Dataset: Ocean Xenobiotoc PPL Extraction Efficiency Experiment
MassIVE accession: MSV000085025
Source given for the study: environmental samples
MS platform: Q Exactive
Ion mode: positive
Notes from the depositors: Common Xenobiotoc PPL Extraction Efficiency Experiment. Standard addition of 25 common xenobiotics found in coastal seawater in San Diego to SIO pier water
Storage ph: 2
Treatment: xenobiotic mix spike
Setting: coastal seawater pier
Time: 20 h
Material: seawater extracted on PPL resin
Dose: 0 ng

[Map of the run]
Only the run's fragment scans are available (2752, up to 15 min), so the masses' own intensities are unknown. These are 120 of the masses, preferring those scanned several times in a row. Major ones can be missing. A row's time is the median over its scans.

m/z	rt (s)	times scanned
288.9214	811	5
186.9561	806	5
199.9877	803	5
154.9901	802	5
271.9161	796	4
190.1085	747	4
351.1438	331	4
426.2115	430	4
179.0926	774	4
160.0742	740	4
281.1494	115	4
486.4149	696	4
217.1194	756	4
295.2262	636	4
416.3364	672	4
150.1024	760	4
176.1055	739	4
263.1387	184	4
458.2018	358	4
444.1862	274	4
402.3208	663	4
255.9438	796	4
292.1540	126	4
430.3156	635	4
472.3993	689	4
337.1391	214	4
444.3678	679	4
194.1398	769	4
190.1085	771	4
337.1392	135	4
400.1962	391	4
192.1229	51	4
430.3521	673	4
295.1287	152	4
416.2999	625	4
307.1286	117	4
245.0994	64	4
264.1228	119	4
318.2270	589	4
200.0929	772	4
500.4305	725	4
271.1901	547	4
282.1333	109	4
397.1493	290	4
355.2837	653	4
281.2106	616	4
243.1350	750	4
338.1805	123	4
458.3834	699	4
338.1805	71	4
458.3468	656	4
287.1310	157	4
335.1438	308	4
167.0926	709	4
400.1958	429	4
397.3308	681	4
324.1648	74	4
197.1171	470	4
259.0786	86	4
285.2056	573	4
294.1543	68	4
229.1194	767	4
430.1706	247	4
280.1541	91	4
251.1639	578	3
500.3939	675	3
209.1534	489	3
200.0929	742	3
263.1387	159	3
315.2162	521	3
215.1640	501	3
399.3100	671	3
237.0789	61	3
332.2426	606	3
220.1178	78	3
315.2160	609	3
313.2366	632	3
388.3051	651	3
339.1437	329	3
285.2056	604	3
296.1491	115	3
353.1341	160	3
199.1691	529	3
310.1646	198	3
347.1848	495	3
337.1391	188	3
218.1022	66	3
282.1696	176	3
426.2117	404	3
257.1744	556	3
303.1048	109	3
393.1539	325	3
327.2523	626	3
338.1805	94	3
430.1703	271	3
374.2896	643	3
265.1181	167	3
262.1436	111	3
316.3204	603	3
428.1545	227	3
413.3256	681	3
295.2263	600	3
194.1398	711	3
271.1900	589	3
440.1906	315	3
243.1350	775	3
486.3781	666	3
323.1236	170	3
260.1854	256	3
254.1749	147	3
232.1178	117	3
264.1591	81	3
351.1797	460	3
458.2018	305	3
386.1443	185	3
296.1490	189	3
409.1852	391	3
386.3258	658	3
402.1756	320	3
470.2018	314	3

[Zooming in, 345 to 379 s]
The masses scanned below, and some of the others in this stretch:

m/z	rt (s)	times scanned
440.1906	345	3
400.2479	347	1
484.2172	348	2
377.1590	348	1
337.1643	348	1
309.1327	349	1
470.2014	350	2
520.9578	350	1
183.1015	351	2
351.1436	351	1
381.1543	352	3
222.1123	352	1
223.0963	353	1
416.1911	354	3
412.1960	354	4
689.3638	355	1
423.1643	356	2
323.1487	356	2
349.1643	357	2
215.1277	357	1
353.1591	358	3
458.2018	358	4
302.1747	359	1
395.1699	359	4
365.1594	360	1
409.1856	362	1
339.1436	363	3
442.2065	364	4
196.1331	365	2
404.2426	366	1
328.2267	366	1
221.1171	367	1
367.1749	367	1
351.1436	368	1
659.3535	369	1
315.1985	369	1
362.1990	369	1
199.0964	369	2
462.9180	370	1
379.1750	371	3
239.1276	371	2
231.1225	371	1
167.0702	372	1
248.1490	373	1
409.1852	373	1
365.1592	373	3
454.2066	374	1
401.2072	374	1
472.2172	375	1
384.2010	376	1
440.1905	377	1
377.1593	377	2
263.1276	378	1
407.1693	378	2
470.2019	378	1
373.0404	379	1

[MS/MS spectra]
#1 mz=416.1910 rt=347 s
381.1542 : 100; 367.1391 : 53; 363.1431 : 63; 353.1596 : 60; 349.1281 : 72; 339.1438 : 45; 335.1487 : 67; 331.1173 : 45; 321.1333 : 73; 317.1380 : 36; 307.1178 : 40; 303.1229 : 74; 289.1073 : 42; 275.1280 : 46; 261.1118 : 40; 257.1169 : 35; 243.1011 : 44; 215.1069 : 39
Composition C19H30NO9+; not identified further.
Peak formulas, by exact mass:
m/z 215.1069 C14H15O2+
m/z 275.1280 C16H19O4+
m/z 289.1073 C16H17O5+
m/z 303.1229 C17H19O5+
m/z 307.1178 C16H19O6+
m/z 321.1333 C17H21O6+
m/z 339.1438 C17H23O7+ (C2H7NO2 lost)
m/z 349.1281 C18H21O7+
m/z 353.1596 C18H25O7+ (CH5NO2 lost)
m/z 367.1391 C18H23O8+

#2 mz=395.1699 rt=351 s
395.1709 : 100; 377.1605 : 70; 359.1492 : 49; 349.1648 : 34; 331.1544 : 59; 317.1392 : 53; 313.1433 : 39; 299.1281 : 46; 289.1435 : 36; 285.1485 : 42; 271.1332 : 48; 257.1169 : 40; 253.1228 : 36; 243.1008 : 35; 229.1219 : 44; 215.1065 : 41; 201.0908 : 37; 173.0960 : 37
Likely formula C20H26O8 ([M+H]+, ion C20H27O8+).
Peak formulas, by exact mass:
m/z 173.0960 C12H13O+
m/z 201.0908 C13H13O2+
m/z 215.1065 C14H15O2+
m/z 229.1219 C15H17O2+
m/z 253.1228 C17H17O2+
m/z 257.1169 C16H17O3+
m/z 271.1332 C17H19O3+
m/z 285.1485 C18H21O3+
m/z 289.1435 C17H21O4+
m/z 299.1281 C18H19O4+
m/z 313.1433 C19H21O4+
m/z 317.1392 C18H21O5+ (C2H6O3 lost)
m/z 331.1544 C19H23O5+ (CH2O2 + H2O lost)
m/z 349.1648 C19H25O6+ (CH2O2 lost)
m/z 359.1492 C20H23O6+ (2 H2O lost)
m/z 377.1605 C20H25O7+ (H2O lost)
m/z 395.1709 C20H27O8+ precursor

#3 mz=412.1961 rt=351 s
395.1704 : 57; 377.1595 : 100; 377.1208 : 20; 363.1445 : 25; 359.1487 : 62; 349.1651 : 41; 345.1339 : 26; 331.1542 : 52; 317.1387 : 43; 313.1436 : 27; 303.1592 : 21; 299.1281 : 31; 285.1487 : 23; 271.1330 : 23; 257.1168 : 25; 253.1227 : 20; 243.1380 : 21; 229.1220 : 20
Likely formula C20H26O8 ([M+NH4]+, ion C20H30NO8+).
Peak formulas, by exact mass:
m/z 229.1220 C15H17O2+
m/z 243.1380 C16H19O2+
m/z 253.1227 C17H17O2+
m/z 271.1330 C17H19O3+
m/z 285.1487 C18H21O3+
m/z 299.1281 C18H19O4+
m/z 303.1592 C18H23O4+
m/z 313.1436 C19H21O4+
m/z 317.1387 C18H21O5+
m/z 331.1542 C19H23O5+
m/z 345.1339 C19H21O6+
m/z 349.1651 C19H25O6+ (CH5NO2 lost)
m/z 363.1445 C19H23O7+
m/z 377.1595 C20H25O7+ (H2O + NH3 lost)
m/z 395.1704 C20H27O8+ (NH3 lost)

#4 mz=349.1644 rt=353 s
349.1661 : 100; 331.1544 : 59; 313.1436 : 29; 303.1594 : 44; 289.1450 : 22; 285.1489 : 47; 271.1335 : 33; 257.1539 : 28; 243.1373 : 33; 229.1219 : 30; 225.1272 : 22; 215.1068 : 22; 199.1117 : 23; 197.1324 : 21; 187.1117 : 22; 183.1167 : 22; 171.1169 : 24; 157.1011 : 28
Composition C19H25O6+; not identified further.
Peak formulas, by exact mass:
m/z 157.1011 C12H13+
m/z 171.1169 C13H15+
m/z 183.1167 C14H15+
m/z 187.1117 C13H15O+
m/z 197.1324 C15H17+
m/z 199.1117 C14H15O+
m/z 215.1068 C14H15O2+
m/z 225.1272 C16H17O+
m/z 229.1219 C15H17O2+
m/z 257.1539 C17H21O2+ (C2H4O4 lost)
m/z 271.1335 C17H19O3+ (C2H6O3 lost)
m/z 285.1489 C18H21O3+ (CH2O2 + H2O lost)
m/z 289.1450 C17H21O4+ (C2H4O2 lost)
m/z 303.1594 C18H23O4+ (CH2O2 lost)
m/z 313.1436 C19H21O4+ (2 H2O lost)
m/z 331.1544 C19H23O5+ (H2O lost)
m/z 349.1661 C19H25O6+ precursor

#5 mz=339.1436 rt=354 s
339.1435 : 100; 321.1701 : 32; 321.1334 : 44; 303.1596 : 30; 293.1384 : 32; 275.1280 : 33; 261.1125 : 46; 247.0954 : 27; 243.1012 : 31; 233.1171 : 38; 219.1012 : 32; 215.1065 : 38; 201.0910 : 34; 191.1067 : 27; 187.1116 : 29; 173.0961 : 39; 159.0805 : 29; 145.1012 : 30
Composition C17H23O7+; not identified further.
Peak formulas, by exact mass:
m/z 145.1012 C11H13+
m/z 159.0805 C11H11O+
m/z 173.0961 C12H13O+
m/z 187.1116 C13H15O+
m/z 191.1067 C12H15O2+
m/z 201.0910 C13H13O2+
m/z 215.1065 C14H15O2+
m/z 219.1012 C13H15O3+
m/z 233.1171 C14H17O3+
m/z 261.1125 C15H17O4+ (C2H6O3 lost)
m/z 275.1280 C16H19O4+ (CH2O2 + H2O lost)
m/z 293.1384 C16H21O5+ (CH2O2 lost)
m/z 321.1334 C17H21O6+ (H2O lost)
m/z 339.1435 C17H23O7+ precursor

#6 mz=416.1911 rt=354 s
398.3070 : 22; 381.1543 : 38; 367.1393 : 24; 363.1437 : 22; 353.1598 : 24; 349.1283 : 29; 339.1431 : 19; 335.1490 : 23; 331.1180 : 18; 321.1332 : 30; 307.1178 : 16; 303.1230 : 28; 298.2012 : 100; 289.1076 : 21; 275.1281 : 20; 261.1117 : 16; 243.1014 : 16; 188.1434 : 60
Composition C19H30NO9+; not identified further.
Peak formulas, by exact mass:
m/z 188.1434 C13H18N+
m/z 275.1281 C16H19O4+
m/z 289.1076 C16H17O5+
m/z 298.2012 C16H28NO4+
m/z 303.1230 C17H19O5+
m/z 307.1178 C16H19O6+
m/z 321.1332 C17H21O6+
m/z 331.1180 C18H19O6+
m/z 335.1490 C18H23O6+
m/z 349.1283 C18H21O7+
m/z 353.1598 C18H25O7+ (CH5NO2 lost)
m/z 363.1437 C19H23O7+ (2 H2O + NH3 lost)
m/z 367.1393 C18H23O8+
m/z 381.1543 C19H25O8+ (H2O + NH3 lost)

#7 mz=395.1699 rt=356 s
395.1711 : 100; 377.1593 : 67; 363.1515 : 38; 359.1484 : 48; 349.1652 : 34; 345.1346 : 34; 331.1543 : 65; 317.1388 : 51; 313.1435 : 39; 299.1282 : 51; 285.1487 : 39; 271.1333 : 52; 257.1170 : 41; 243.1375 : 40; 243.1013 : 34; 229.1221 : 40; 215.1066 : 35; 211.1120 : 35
Likely formula C20H26O8 ([M+H]+, ion C20H27O8+).
Peak formulas, by exact mass:
m/z 211.1120 C15H15O+
m/z 215.1066 C14H15O2+
m/z 229.1221 C15H17O2+
m/z 243.1013 C15H15O3+
m/z 257.1170 C16H17O3+
m/z 271.1333 C17H19O3+
m/z 285.1487 C18H21O3+
m/z 299.1282 C18H19O4+
m/z 313.1435 C19H21O4+
m/z 317.1388 C18H21O5+ (C2H6O3 lost)
m/z 331.1543 C19H23O5+ (CH2O2 + H2O lost)
m/z 345.1346 C19H21O6+
m/z 349.1652 C19H25O6+ (CH2O2 lost)
m/z 377.1593 C20H25O7+ (H2O lost)
m/z 395.1711 C20H27O8+ precursor

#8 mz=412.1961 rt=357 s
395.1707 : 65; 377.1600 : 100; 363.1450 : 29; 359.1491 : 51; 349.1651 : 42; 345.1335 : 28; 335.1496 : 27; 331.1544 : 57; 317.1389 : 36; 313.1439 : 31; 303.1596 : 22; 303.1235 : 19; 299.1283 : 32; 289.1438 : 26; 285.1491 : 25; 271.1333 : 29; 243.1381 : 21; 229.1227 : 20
Likely formula C20H26O8 ([M+NH4]+, ion C20H30NO8+).
Peak formulas, by exact mass:
m/z 229.1227 C15H17O2+
m/z 243.1381 C16H19O2+
m/z 271.1333 C17H19O3+
m/z 285.1491 C18H21O3+
m/z 289.1438 C17H21O4+
m/z 299.1283 C18H19O4+
m/z 303.1235 C17H19O5+
m/z 303.1596 C18H23O4+
m/z 313.1439 C19H21O4+
m/z 317.1389 C18H21O5+
m/z 331.1544 C19H23O5+
m/z 335.1496 C18H23O6+ (C2H7NO2 lost)
m/z 345.1335 C19H21O6+
m/z 349.1651 C19H25O6+ (CH5NO2 lost)
m/z 359.1491 C20H23O6+ (2 H2O + NH3 lost)
m/z 363.1450 C19H23O7+
m/z 377.1600 C20H25O7+ (H2O + NH3 lost)
m/z 395.1707 C20H27O8+ (NH3 lost)

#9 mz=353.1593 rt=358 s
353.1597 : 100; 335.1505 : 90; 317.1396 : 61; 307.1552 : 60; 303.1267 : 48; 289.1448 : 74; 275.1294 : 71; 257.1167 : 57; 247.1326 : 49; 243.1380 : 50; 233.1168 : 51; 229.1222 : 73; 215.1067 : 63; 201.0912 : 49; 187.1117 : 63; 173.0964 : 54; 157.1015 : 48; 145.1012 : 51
Composition C18H25O7+; not identified further.
Peak formulas, by exact mass:
m/z 145.1012 C11H13+
m/z 157.1015 C12H13+
m/z 173.0964 C12H13O+
m/z 187.1117 C13H15O+
m/z 201.0912 C13H13O2+
m/z 215.1067 C14H15O2+
m/z 229.1222 C15H17O2+
m/z 243.1380 C16H19O2+
m/z 247.1326 C15H19O3+
m/z 275.1294 C16H19O4+ (C2H6O3 lost)
m/z 289.1448 C17H21O4+ (CH2O2 + H2O lost)
m/z 307.1552 C17H23O5+ (CH2O2 lost)
m/z 317.1396 C18H21O5+ (2 H2O lost)
m/z 335.1505 C18H23O6+ (H2O lost)
m/z 353.1597 C18H25O7+ precursor

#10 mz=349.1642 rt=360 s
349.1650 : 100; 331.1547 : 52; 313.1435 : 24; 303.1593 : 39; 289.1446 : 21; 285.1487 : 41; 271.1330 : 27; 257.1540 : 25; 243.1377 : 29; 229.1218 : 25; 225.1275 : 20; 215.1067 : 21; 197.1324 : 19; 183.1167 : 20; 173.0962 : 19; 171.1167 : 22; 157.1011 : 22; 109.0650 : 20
Composition C19H25O6+; not identified further.
Peak formulas, by exact mass:
m/z 109.0650 C7H9O+
m/z 157.1011 C12H13+
m/z 171.1167 C13H15+
m/z 173.0962 C12H13O+
m/z 183.1167 C14H15+
m/z 197.1324 C15H17+
m/z 215.1067 C14H15O2+
m/z 225.1275 C16H17O+
m/z 243.1377 C16H19O2+
m/z 257.1540 C17H21O2+ (C2H4O4 lost)
m/z 271.1330 C17H19O3+ (C2H6O3 lost)
m/z 285.1487 C18H21O3+ (CH2O2 + H2O lost)
m/z 289.1446 C17H21O4+ (C2H4O2 lost)
m/z 303.1593 C18H23O4+ (CH2O2 lost)
m/z 313.1435 C19H21O4+ (2 H2O lost)
m/z 331.1547 C19H23O5+ (H2O lost)
m/z 349.1650 C19H25O6+ precursor

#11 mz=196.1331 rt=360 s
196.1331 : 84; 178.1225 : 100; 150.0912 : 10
Composition C11H18NO2+; not identified further.
Peak formulas, by exact mass:
m/z 150.0912 C9H12NO+ (C2H6O lost)
m/z 178.1225 C11H16NO+ (H2O lost)
m/z 196.1331 C11H18NO2+ precursor

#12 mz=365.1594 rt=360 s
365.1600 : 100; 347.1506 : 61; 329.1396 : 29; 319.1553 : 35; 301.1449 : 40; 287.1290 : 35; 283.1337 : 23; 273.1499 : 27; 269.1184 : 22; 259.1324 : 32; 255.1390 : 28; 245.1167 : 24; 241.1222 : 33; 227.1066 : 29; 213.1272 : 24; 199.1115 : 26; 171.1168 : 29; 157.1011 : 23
Composition C19H25O7+; not identified further.
Peak formulas, by exact mass:
m/z 157.1011 C12H13+
m/z 171.1168 C13H15+
m/z 199.1115 C14H15O+
m/z 213.1272 C15H17O+
m/z 227.1066 C15H15O2+
m/z 241.1222 C16H17O2+
m/z 255.1390 C17H19O2+
m/z 269.1184 C17H17O3+
m/z 273.1499 C17H21O3+ (C2H4O4 lost)
m/z 283.1337 C18H19O3+
m/z 287.1290 C17H19O4+ (C2H6O3 lost)
m/z 301.1449 C18H21O4+ (CH2O2 + H2O lost)
m/z 319.1553 C18H23O5+ (CH2O2 lost)
m/z 329.1396 C19H21O5+ (2 H2O lost)
m/z 347.1506 C19H23O6+ (H2O lost)
m/z 365.1600 C19H25O7+ precursor

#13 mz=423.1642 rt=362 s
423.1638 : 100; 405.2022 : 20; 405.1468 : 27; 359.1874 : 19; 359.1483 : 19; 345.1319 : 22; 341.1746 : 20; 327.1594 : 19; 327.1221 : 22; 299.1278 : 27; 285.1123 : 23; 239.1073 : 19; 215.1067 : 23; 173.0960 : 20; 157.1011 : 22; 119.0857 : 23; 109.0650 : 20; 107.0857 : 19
Tentative composition C21H27O9+.
Peak formulas, by exact mass:
m/z 107.0857 C8H11+
m/z 109.0650 C7H9O+
m/z 119.0857 C9H11+
m/z 157.1011 C12H13+
m/z 173.0960 C12H13O+
m/z 215.1067 C14H15O2+
m/z 239.1073 C16H15O2+
m/z 285.1123 C17H17O4+
m/z 299.1278 C18H19O4+
m/z 327.1594 C20H23O4+ (CH4O5 lost)
m/z 423.1638 C21H27O9+ precursor

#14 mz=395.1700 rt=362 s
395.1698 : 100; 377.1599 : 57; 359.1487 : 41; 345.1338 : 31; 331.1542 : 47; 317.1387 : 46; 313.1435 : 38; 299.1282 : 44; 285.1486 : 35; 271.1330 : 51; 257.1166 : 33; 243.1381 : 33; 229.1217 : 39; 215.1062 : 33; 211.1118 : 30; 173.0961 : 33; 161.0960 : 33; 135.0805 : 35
Composition C20H27O8+; not identified further.
Peak formulas, by exact mass:
m/z 135.0805 C9H11O+
m/z 161.0960 C11H13O+
m/z 173.0961 C12H13O+
m/z 211.1118 C15H15O+
m/z 215.1062 C14H15O2+
m/z 243.1381 C16H19O2+
m/z 271.1330 C17H19O3+
m/z 285.1486 C18H21O3+
m/z 299.1282 C18H19O4+
m/z 313.1435 C19H21O4+
m/z 317.1387 C18H21O5+ (C2H6O3 lost)
m/z 331.1542 C19H23O5+ (CH2O2 + H2O lost)
m/z 345.1338 C19H21O6+
m/z 377.1599 C20H25O7+ (H2O lost)
m/z 395.1698 C20H27O8+ precursor

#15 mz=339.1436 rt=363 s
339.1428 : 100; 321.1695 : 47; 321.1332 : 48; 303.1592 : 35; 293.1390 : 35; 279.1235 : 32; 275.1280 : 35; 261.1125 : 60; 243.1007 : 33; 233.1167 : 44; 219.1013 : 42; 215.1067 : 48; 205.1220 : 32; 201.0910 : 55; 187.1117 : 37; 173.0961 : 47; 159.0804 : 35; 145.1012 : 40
Composition C17H23O7+; not identified further.
Peak formulas, by exact mass:
m/z 145.1012 C11H13+
m/z 159.0804 C11H11O+
m/z 173.0961 C12H13O+
m/z 187.1117 C13H15O+
m/z 201.0910 C13H13O2+
m/z 205.1220 C13H17O2+
m/z 215.1067 C14H15O2+
m/z 219.1013 C13H15O3+
m/z 261.1125 C15H17O4+ (C2H6O3 lost)
m/z 275.1280 C16H19O4+ (CH2O2 + H2O lost)
m/z 279.1235 C15H19O5+ (C2H4O2 lost)
m/z 293.1390 C16H21O5+ (CH2O2 lost)
m/z 321.1332 C17H21O6+ (H2O lost)
m/z 339.1428 C17H23O7+ precursor

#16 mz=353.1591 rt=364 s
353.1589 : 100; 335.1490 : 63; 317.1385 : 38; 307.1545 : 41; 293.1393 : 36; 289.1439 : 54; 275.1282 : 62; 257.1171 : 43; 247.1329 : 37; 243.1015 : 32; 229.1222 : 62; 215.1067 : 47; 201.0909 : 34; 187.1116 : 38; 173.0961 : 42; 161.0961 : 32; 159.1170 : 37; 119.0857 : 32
Composition C18H25O7+; not identified further.
Peak formulas, by exact mass:
m/z 119.0857 C9H11+
m/z 159.1170 C12H15+
m/z 161.0961 C11H13O+
m/z 173.0961 C12H13O+
m/z 187.1116 C13H15O+
m/z 201.0909 C13H13O2+
m/z 215.1067 C14H15O2+
m/z 229.1222 C15H17O2+
m/z 243.1015 C15H15O3+
m/z 247.1329 C15H19O3+
m/z 257.1171 C16H17O3+
m/z 275.1282 C16H19O4+ (C2H6O3 lost)
m/z 289.1439 C17H21O4+ (CH2O2 + H2O lost)
m/z 293.1393 C16H21O5+ (C2H4O2 lost)
m/z 307.1545 C17H23O5+ (CH2O2 lost)
m/z 317.1385 C18H21O5+ (2 H2O lost)
m/z 335.1490 C18H23O6+ (H2O lost)
m/z 353.1589 C18H25O7+ precursor

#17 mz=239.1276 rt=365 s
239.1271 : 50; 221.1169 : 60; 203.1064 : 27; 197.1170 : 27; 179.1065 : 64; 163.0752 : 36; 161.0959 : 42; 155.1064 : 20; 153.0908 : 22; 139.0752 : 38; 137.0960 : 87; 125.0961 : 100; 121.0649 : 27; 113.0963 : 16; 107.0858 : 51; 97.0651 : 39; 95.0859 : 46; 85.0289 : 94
Likely formula C13H18O4 ([M+H]+, ion C13H19O4+).
Peak formulas, by exact mass:
m/z 85.0289 C4H5O2+
m/z 95.0859 C7H11+
m/z 97.0651 C6H9O+
m/z 107.0858 C8H11+
m/z 113.0963 C7H13O+
m/z 121.0649 C8H9O+
m/z 125.0961 C8H13O+
m/z 137.0960 C9H13O+
m/z 139.0752 C8H11O2+
m/z 153.0908 C9H13O2+ (C4H6O2 lost)
m/z 155.1064 C9H15O2+ (C4H4O2 lost)
m/z 161.0959 C11H13O+ (C2H6O3 lost)
m/z 163.0752 C10H11O2+ (C3H8O2 lost)
m/z 179.1065 C11H15O2+ (C2H4O2 lost)
m/z 197.1170 C11H17O3+ (C2H2O lost)
m/z 203.1064 C13H15O2+ (2 H2O lost)
m/z 221.1169 C13H17O3+ (H2O lost)
m/z 239.1271 C13H19O4+ precursor

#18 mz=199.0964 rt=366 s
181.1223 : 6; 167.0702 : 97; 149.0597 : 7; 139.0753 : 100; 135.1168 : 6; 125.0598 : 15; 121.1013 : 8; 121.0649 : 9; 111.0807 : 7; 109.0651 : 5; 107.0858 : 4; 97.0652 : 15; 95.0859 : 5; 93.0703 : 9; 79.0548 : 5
Likely formula C10H14O4 ([M+H]+, ion C10H15O4+).
Peak formulas, by exact mass:
m/z 79.0548 C6H7+
m/z 93.0703 C7H9+
m/z 95.0859 C7H11+
m/z 97.0652 C6H9O+
m/z 107.0858 C8H11+ (C2H4O4 lost)
m/z 109.0651 C7H9O+ (C3H6O3 lost)
m/z 111.0807 C7H11O+ (C3H4O3 lost)
m/z 121.0649 C8H9O+ (C2H6O3 lost)
m/z 121.1013 C9H13+ (CH2O4 lost)
m/z 125.0598 C7H9O2+ (C3H6O2 lost)
m/z 139.0753 C8H11O2+ (C2H4O2 lost)
m/z 149.0597 C9H9O2+
m/z 167.0702 C9H11O3+ (CH4O lost)

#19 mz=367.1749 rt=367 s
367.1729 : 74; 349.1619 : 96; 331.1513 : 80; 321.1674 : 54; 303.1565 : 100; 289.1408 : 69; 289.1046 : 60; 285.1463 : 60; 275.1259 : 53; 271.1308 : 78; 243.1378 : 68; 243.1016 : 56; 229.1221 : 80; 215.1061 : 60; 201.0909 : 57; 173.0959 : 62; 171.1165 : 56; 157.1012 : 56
Tentative composition C19H27O7+. This scan alone may not settle the call.

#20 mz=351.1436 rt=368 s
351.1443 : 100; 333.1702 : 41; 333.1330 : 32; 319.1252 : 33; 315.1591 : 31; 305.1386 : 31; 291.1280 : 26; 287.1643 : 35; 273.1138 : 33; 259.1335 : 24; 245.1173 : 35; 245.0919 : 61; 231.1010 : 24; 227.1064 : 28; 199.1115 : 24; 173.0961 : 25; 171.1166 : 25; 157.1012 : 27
Likely formula C18H22O7 ([M+H]+, ion C18H23O7+).
Peak formulas, by exact mass:
m/z 157.1012 C12H13+
m/z 171.1166 C13H15+
m/z 173.0961 C12H13O+
m/z 199.1115 C14H15O+
m/z 227.1064 C15H15O2+
m/z 245.1173 C15H17O3+
m/z 259.1335 C16H19O3+ (C2H4O4 lost)
m/z 273.1138 C16H17O4+ (C2H6O3 lost)
m/z 305.1386 C17H21O5+ (CH2O2 lost)
m/z 351.1443 C18H23O7+ precursor

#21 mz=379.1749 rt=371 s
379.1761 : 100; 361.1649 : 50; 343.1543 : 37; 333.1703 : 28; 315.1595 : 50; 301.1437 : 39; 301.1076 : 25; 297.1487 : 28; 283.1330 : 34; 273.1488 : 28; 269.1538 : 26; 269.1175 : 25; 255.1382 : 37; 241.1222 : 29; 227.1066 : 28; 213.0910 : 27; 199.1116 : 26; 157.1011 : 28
Composition C20H27O7+; not identified further.
Peak formulas, by exact mass:
m/z 157.1011 C12H13+
m/z 199.1116 C14H15O+
m/z 213.0910 C14H13O2+
m/z 227.1066 C15H15O2+
m/z 241.1222 C16H17O2+
m/z 255.1382 C17H19O2+
m/z 269.1175 C17H17O3+
m/z 269.1538 C18H21O2+
m/z 273.1488 C17H21O3+
m/z 283.1330 C18H19O3+
m/z 297.1487 C19H21O3+
m/z 301.1076 C17H17O5+
m/z 301.1437 C18H21O4+ (C2H6O3 lost)
m/z 315.1595 C19H23O4+ (CH2O2 + H2O lost)
m/z 333.1703 C19H25O5+ (CH2O2 lost)
m/z 343.1543 C20H23O5+ (2 H2O lost)
m/z 361.1649 C20H25O6+ (H2O lost)
m/z 379.1761 C20H27O7+ precursor

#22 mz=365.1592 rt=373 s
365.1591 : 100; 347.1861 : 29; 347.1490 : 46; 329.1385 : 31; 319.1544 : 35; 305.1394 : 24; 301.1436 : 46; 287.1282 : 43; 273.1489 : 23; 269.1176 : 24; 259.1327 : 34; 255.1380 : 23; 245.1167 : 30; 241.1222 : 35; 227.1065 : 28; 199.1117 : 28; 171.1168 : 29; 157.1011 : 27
Composition C19H25O7+; not identified further.
Peak formulas, by exact mass:
m/z 157.1011 C12H13+
m/z 171.1168 C13H15+
m/z 199.1117 C14H15O+
m/z 227.1065 C15H15O2+
m/z 241.1222 C16H17O2+
m/z 255.1380 C17H19O2+
m/z 259.1327 C16H19O3+
m/z 269.1176 C17H17O3+
m/z 273.1489 C17H21O3+ (C2H4O4 lost)
m/z 287.1282 C17H19O4+ (C2H6O3 lost)
m/z 301.1436 C18H21O4+ (CH2O2 + H2O lost)
m/z 305.1394 C17H21O5+ (C2H4O2 lost)
m/z 319.1544 C18H23O5+ (CH2O2 lost)
m/z 329.1385 C19H21O5+ (2 H2O lost)
m/z 347.1490 C19H23O6+ (H2O lost)
m/z 365.1591 C19H25O7+ precursor

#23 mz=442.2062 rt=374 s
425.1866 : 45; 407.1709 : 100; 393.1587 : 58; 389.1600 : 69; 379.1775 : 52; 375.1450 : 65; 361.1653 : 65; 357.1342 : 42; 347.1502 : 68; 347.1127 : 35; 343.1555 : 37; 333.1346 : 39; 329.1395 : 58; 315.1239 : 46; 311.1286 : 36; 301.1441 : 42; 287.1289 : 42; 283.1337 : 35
Likely formula C21H28O9 ([M+NH4]+, ion C21H32NO9+).
Peak formulas, by exact mass:
m/z 283.1337 C18H19O3+
m/z 301.1441 C18H21O4+
m/z 311.1286 C19H19O4+
m/z 315.1239 C18H19O5+
m/z 329.1395 C19H21O5+
m/z 333.1346 C18H21O6+
m/z 343.1555 C20H23O5+
m/z 347.1127 C18H19O7+
m/z 347.1502 C19H23O6+
m/z 357.1342 C20H21O6+
m/z 361.1653 C20H25O6+
m/z 375.1450 C20H23O7+
m/z 389.1600 C21H25O7+ (2 H2O + NH3 lost)
m/z 407.1709 C21H27O8+ (H2O + NH3 lost)

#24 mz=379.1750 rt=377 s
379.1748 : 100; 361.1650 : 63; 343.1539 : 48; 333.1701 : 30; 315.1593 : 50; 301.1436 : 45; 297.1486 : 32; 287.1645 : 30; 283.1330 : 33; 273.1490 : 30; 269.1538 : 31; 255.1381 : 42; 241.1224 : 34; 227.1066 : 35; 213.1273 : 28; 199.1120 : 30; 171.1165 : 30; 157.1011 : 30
Composition C20H27O7+; not identified further.
Peak formulas, by exact mass:
m/z 157.1011 C12H13+
m/z 171.1165 C13H15+
m/z 199.1120 C14H15O+
m/z 213.1273 C15H17O+
m/z 227.1066 C15H15O2+
m/z 241.1224 C16H17O2+
m/z 255.1381 C17H19O2+
m/z 269.1538 C18H21O2+
m/z 273.1490 C17H21O3+
m/z 283.1330 C18H19O3+
m/z 287.1645 C18H23O3+ (C2H4O4 lost)
m/z 297.1486 C19H21O3+
m/z 301.1436 C18H21O4+ (C2H6O3 lost)
m/z 315.1593 C19H23O4+ (CH2O2 + H2O lost)
m/z 333.1701 C19H25O5+ (CH2O2 lost)
m/z 343.1539 C20H23O5+ (2 H2O lost)
m/z 361.1650 C20H25O6+ (H2O lost)
m/z 379.1748 C20H27O7+ precursor

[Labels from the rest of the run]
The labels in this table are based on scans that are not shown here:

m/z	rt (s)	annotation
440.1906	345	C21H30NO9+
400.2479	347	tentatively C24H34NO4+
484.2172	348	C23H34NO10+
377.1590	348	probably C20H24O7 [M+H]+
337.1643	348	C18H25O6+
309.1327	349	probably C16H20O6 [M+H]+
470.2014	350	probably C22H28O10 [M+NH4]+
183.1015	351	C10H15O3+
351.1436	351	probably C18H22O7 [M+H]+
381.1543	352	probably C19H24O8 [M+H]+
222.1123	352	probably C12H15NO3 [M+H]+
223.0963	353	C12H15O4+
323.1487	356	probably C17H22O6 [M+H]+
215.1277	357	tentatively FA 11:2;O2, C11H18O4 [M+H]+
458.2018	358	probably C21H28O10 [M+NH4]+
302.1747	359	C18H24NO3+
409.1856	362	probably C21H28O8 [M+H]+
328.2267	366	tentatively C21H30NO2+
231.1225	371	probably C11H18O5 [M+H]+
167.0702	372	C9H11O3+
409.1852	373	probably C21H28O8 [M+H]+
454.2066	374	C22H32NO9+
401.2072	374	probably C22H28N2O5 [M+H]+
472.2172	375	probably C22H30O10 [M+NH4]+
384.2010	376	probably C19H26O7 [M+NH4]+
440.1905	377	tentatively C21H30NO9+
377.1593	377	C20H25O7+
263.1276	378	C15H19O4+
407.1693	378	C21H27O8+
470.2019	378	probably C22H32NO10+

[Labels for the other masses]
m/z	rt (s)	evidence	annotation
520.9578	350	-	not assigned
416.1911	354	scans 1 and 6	C19H30NO9+
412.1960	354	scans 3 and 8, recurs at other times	probably C20H26O8 [M+NH4]+ (perhaps background, or a peak's tail)
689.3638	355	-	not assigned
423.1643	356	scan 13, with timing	probably [M+H-H2O]+ of the molecule that gives 458.2018 (C21H28O10)
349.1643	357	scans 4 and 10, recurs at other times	C19H25O6+ (perhaps background, or a peak's tail)
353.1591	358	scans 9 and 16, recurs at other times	C18H25O7+ (perhaps background, or a peak's tail)
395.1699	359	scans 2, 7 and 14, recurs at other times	probably C20H26O8 [M+H]+ (perhaps background, or a peak's tail)
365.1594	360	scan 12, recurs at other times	C19H25O7+ (perhaps background, or a peak's tail)
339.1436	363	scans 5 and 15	C17H23O7+
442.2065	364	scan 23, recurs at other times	probably C21H28O9 [M+NH4]+ (perhaps background, or a peak's tail)
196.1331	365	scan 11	C11H18NO2+
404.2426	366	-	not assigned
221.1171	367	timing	probably [M+H-H2O]+ of the molecule that gives 239.1276 (C13H18O4)
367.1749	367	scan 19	tentatively C19H27O7+
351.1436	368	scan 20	probably C18H22O7 [M+H]+
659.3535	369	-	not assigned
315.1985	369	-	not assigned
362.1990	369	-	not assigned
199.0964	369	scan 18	probably C10H14O4 [M+H]+
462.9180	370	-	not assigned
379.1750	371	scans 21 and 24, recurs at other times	C20H27O7+ (perhaps background, or a peak's tail)
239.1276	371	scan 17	probably C13H18O4 [M+H]+
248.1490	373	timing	probably [M+NH4]+ of the molecule that gives 231.1225 (C11H18O5)
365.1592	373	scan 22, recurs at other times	C19H25O7+ (perhaps background, or a peak's tail)
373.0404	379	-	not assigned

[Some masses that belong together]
- At 358 s, 2 masses probably come from one molecule, C21H28O10: 458.2018 [M+NH4]+ and 423.1643 [M+H-H2O]+.
- At 371 s, 2 masses probably come from one molecule, C13H18O4: 239.1276 [M+H]+ and 221.1171 [M+H-H2O]+.
- At 371 s, 2 masses probably come from one molecule, C11H18O5: 231.1225 [M+H]+ and 248.1490 [M+NH4]+.